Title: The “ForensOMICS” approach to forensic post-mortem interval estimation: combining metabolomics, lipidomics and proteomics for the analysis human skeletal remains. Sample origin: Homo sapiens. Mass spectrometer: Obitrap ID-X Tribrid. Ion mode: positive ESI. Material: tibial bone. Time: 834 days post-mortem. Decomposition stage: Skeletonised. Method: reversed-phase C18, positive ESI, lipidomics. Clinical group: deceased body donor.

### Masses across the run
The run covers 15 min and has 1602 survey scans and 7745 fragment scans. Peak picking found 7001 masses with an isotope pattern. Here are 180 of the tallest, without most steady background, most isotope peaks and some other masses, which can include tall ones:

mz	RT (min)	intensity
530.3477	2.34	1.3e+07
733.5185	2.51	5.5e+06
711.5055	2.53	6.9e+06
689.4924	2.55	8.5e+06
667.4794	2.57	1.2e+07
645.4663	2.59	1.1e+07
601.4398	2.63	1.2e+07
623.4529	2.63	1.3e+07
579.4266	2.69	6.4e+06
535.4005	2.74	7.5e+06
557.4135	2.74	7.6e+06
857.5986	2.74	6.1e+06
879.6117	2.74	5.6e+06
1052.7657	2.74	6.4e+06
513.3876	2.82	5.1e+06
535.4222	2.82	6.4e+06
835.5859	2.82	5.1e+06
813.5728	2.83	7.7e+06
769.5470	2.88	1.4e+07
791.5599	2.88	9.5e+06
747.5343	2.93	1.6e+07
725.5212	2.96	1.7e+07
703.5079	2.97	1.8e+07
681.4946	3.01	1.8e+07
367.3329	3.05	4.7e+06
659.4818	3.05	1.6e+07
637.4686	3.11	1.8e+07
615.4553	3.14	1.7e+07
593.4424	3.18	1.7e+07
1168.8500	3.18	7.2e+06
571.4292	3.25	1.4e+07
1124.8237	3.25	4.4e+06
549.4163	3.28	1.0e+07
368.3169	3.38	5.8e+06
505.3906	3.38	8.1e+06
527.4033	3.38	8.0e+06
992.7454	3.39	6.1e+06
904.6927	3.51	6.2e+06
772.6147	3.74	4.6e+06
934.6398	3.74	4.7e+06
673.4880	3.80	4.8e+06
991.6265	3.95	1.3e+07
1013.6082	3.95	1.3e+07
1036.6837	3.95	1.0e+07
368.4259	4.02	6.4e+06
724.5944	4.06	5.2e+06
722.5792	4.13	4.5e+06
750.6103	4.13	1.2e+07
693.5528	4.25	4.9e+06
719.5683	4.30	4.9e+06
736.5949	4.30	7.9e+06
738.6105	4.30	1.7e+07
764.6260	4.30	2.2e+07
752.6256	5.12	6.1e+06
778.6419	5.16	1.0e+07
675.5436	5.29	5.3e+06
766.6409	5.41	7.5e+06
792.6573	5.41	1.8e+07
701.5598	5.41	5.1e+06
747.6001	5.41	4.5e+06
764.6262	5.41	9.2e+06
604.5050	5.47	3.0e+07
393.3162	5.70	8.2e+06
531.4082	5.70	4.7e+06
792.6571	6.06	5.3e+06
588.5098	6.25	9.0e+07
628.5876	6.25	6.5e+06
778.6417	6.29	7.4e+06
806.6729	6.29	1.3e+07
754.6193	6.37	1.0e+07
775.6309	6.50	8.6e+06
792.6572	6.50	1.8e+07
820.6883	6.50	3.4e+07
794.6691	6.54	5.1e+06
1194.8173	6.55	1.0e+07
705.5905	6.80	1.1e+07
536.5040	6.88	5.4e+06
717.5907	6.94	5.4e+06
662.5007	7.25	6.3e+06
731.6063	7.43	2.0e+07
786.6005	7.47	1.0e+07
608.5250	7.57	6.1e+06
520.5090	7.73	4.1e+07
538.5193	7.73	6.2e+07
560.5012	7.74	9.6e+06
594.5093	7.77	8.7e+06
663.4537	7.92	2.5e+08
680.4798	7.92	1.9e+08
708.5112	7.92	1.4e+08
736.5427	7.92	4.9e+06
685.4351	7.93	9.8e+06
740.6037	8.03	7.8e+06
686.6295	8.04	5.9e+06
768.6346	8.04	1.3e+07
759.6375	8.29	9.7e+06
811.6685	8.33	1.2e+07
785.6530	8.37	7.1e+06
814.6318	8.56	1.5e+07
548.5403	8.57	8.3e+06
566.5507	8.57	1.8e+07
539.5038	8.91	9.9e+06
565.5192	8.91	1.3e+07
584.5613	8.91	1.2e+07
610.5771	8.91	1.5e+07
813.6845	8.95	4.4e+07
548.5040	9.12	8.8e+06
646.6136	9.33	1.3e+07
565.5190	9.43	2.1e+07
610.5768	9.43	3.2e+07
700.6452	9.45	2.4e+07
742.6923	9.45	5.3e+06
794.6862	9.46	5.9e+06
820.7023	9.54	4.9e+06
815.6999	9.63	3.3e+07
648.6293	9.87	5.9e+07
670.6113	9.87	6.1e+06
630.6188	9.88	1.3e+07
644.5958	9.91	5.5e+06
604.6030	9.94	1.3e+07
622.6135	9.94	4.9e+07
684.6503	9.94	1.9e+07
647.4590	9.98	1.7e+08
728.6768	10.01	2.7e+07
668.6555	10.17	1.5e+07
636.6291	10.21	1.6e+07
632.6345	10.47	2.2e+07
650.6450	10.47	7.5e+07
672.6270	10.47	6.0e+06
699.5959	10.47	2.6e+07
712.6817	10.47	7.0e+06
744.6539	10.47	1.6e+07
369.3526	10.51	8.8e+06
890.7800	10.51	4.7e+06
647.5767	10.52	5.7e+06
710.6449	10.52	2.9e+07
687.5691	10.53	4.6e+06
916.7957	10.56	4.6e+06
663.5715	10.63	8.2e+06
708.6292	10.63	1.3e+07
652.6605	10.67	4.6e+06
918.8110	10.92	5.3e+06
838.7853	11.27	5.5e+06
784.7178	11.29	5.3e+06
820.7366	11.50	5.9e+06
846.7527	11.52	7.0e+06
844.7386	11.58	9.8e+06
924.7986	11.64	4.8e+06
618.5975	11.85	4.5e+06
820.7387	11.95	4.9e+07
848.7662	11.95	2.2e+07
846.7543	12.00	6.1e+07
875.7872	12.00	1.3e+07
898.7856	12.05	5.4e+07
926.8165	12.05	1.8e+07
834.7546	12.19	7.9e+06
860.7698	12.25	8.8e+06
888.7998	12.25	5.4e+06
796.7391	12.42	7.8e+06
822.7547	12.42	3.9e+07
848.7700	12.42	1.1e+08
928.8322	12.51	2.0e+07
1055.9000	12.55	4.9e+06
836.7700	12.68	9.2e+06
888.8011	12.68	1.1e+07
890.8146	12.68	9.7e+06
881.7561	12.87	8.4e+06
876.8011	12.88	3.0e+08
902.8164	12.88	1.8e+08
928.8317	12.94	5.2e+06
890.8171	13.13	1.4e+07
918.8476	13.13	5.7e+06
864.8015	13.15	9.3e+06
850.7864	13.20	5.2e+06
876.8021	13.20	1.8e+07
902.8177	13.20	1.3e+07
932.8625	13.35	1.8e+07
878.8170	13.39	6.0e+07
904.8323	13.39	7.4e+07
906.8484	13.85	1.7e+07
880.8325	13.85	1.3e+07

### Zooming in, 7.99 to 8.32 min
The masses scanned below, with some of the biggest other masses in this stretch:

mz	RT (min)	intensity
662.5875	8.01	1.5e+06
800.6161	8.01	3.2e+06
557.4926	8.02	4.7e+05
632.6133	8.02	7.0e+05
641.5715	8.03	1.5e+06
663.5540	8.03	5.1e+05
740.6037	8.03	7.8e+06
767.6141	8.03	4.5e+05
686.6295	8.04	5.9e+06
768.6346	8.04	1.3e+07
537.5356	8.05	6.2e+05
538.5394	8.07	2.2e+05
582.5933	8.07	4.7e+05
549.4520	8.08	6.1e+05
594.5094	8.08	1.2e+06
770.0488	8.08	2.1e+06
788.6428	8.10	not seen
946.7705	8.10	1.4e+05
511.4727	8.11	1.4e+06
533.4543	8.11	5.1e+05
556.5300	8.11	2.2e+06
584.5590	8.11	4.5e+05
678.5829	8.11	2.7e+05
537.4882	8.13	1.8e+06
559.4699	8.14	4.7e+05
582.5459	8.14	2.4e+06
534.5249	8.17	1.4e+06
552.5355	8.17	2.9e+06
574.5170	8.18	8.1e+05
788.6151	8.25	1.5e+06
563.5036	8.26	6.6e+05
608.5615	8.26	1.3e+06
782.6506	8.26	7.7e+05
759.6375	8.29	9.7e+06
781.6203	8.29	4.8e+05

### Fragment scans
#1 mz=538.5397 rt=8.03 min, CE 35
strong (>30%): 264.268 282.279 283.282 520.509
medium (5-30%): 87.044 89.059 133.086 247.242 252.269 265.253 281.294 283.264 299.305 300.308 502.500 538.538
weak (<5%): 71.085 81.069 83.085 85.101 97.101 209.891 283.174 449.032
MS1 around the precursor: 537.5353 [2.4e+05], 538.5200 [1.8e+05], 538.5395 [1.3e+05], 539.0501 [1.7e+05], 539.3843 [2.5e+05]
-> Tentatively N-[2-(hexadecanoylamino)ethyl]hexadecanamide, CCCCCCCCCCCCCCCC(=O)NCCNC(=O)CCCCCCCCCCCCCCC or a related isomer (C34H68N2O2, [M+H]+). What was isolated is the M+1 isotope of that ion. The spectrum may be mixed.

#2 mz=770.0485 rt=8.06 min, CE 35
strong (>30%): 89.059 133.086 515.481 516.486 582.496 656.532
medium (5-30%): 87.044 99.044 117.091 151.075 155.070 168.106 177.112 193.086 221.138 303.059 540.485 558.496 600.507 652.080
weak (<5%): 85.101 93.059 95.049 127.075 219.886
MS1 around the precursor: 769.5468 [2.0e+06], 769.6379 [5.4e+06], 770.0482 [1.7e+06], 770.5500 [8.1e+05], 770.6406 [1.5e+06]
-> Fragments with one fitting formula: 155.070 C8H11O3+, 117.091 C6H13O2+, 99.044 C5H7O2+, 89.059 C4H9O2+, 87.044 C4H7O2+. The spectrum may be mixed.

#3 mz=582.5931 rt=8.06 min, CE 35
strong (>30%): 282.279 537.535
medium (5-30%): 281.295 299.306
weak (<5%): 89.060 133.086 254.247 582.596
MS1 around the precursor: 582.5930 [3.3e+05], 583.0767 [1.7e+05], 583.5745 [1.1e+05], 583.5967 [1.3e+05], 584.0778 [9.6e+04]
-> Tentatively N-[2-(hexadecanoylamino)ethyl]octadecanamide, CCCCCCCCCCCCCCCCCC(=O)NCCNC(=O)CCCCCCCCCCCCCCC or a related isomer (C36H72N2O2, [M+NH4]+).
Peaks: 582.596 C36H76N3O2+ precursor | 537.535 C34H69N2O2+ | 299.306 C18H39N2O+ | 282.279 C18H36NO+ | 281.295 C18H37N2+

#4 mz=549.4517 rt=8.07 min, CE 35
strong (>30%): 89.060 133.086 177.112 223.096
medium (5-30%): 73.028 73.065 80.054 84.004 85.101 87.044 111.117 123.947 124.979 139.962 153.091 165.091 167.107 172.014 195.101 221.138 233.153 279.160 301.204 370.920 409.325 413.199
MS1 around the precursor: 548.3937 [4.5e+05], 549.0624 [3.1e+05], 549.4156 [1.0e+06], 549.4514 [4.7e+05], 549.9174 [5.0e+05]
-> Fragments with one fitting formula: 167.107 C10H15O2+, 111.117 C8H15+, 89.060 C4H9O2+, 87.044 C4H7O2+, 85.101 C6H13+, 73.065 C4H9O+, 73.028 C3H5O2+. The spectrum may be mixed.

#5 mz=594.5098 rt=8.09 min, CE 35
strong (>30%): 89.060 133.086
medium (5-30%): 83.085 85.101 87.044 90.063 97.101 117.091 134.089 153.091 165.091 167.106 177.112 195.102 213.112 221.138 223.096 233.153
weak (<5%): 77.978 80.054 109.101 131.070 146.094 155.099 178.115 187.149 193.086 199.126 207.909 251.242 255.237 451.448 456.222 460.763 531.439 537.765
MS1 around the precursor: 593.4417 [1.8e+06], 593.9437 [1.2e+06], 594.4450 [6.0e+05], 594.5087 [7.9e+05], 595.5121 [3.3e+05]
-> Fragments with one fitting formula: 117.091 C6H13O2+, 97.101 C7H13+, 89.060 C4H9O2+, 87.044 C4H7O2+, 85.101 C6H13+, 83.085 C6H11+. The spectrum may be mixed.

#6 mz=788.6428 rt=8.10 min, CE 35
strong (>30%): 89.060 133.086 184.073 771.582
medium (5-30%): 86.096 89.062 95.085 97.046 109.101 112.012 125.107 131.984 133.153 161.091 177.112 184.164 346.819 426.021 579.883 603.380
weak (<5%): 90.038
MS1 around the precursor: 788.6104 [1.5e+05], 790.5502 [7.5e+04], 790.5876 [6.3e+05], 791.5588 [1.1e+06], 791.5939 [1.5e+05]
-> Fragments with one fitting formula: 125.107 C7H13N2+, 109.101 C8H13+, 95.085 C7H11+, 89.060 C4H9O2+, 86.096 C5H12N+.

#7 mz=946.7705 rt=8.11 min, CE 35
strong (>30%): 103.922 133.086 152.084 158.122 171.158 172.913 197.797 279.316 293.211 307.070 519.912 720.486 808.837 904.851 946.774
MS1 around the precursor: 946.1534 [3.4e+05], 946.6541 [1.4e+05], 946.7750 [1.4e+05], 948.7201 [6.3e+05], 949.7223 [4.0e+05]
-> Best ion formula, uncertain: C57H104NO9+. A better scan would help confirm this. Much of the strong signal is not assigned to this ion. The spectrum may be mixed.

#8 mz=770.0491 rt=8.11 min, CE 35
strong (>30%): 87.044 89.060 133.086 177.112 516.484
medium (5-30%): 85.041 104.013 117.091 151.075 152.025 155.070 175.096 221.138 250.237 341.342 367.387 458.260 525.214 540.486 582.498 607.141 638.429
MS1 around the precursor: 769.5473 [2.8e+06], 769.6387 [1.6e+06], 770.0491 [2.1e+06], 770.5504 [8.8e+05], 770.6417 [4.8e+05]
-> Fragments with one fitting formula: 155.070 C8H11O3+, 117.091 C6H13O2+, 89.060 C4H9O2+, 87.044 C4H7O2+. The spectrum may be mixed.

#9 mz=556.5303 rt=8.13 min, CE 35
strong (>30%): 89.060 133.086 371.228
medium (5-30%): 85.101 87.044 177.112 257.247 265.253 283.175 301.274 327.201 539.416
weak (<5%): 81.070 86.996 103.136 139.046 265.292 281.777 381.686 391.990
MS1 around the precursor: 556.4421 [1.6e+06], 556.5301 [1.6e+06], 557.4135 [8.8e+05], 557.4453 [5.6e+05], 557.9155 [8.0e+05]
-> Best ion formula, uncertain: C34H70NO4+. The spectrum may be mixed.
Peaks: 301.274 C18H37O3+ | 265.253 C18H33O+ | 257.247 C16H33O2+ | 87.044 C4H7O2+ | 85.101 C6H13+ | 81.070 C6H9+

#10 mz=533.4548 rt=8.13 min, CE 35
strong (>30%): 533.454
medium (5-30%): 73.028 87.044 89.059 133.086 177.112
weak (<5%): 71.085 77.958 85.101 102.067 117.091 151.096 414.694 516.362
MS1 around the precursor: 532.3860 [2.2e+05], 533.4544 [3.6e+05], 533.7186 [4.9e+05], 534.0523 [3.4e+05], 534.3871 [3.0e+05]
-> Best ion formula, uncertain: C32H62NaO4+. This ion alone may not settle the call. The spectrum may be mixed.
Peaks: 533.454 C32H62NaO4+ precursor | 151.096 C6H15O4+ | 117.091 C6H13O2+ | 87.044 C4H7O2+ | 85.101 C6H13+ | 73.028 C3H5O2+ | 71.085 C5H11+

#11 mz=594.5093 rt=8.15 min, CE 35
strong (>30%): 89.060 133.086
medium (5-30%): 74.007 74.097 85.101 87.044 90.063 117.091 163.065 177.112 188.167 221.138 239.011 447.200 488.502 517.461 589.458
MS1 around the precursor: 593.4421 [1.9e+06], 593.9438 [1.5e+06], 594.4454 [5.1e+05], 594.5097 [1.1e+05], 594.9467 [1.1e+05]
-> Fragments with one fitting formula: 117.091 C6H13O2+, 89.060 C4H9O2+, 87.044 C4H7O2+, 85.101 C6H13+. The spectrum may be mixed.

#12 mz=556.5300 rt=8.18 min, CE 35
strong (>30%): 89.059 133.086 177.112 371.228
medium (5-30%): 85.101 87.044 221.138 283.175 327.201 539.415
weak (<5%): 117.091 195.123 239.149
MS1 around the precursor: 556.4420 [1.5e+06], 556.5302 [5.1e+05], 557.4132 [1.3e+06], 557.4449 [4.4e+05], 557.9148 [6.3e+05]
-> Best ion formula, uncertain: C34H70NO4+. The spectrum may be mixed.
Peaks: 117.091 C6H13O2+ | 87.044 C4H7O2+ | 85.101 C6H13+

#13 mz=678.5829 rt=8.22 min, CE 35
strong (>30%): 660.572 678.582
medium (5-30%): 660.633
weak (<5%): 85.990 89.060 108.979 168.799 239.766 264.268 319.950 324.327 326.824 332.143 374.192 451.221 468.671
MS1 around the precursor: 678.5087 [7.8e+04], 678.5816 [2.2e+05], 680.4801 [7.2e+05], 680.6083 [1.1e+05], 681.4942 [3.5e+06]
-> Ranked ion formulas (unconfirmed): C45H76NO3+ 0.84. The first would be C45H75NO3 as [M+H]+. Under C45H76NO3+: assigned ions: 660.572 C45H74NO2+, 264.268 C18H34N+. Losses from the precursor: H2O to 660.572.

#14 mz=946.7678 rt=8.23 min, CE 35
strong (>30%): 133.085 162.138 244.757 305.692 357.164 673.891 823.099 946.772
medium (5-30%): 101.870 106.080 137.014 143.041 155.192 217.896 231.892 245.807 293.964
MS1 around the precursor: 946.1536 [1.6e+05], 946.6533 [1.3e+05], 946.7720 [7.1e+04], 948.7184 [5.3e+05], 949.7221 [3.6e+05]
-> Best ion formula, uncertain: C57H104NO9+. A better scan would help confirm this. Much of the strong signal is not assigned to this ion. The spectrum may be mixed.

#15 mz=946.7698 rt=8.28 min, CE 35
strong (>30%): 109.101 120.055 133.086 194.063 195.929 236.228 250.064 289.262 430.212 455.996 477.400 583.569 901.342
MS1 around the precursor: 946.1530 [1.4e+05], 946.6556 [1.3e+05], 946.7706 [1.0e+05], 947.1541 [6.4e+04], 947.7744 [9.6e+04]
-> Best ion formula, uncertain: C57H104NO9+. A better scan would help confirm this. The spectrum may be mixed.

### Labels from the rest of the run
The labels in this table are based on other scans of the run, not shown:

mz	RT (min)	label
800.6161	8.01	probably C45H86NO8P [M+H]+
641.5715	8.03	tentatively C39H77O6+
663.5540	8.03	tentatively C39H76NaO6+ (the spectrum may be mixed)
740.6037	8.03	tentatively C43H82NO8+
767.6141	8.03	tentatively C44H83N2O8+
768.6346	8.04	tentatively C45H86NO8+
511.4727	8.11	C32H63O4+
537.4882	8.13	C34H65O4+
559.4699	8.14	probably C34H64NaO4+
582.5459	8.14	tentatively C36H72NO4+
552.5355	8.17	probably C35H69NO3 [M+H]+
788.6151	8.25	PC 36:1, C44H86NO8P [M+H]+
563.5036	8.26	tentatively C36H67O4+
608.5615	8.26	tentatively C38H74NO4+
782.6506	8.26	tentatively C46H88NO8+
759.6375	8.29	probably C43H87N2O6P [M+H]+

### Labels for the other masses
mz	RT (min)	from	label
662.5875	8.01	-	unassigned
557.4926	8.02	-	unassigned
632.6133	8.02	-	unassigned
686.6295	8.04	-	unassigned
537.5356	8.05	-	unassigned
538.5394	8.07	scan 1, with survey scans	probably an isotope peak of 537.5356
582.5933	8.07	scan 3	tentatively N-[2-(hexadecanoylamino)ethyl]octadecanamide or an isomer, C36H72N2O2 [M+NH4]+, usually a lab contaminant
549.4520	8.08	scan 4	unassigned
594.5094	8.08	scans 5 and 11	unassigned
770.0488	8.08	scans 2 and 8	unassigned
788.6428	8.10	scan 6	unassigned
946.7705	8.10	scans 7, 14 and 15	tentatively C57H104NO9+ (the spectrum may be mixed)
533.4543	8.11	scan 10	tentatively C32H62NaO4+ (the spectrum may be mixed)
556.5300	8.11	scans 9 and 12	tentatively C34H70NO4+ (the spectrum may be mixed)
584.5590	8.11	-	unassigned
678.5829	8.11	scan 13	unassigned
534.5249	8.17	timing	probably [M+H-H2O]+ of the molecule that gives 552.5355 (C35H69NO3)
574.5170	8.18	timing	probably [M+Na]+ of the molecule that gives 552.5355 (C35H69NO3)
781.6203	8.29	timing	probably [M+Na]+ of the molecule that gives 759.6375 (C43H87N2O6P)

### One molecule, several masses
- At 8.17 min, 3 masses probably come from one molecule, C35H69NO3: 552.5355 [M+H]+, 574.5170 [M+Na]+ and 534.5249 [M+H-H2O]+.
- At 8.29 min, 2 masses probably come from one molecule, C43H87N2O6P: 759.6375 [M+H]+ and 781.6203 [M+Na]+.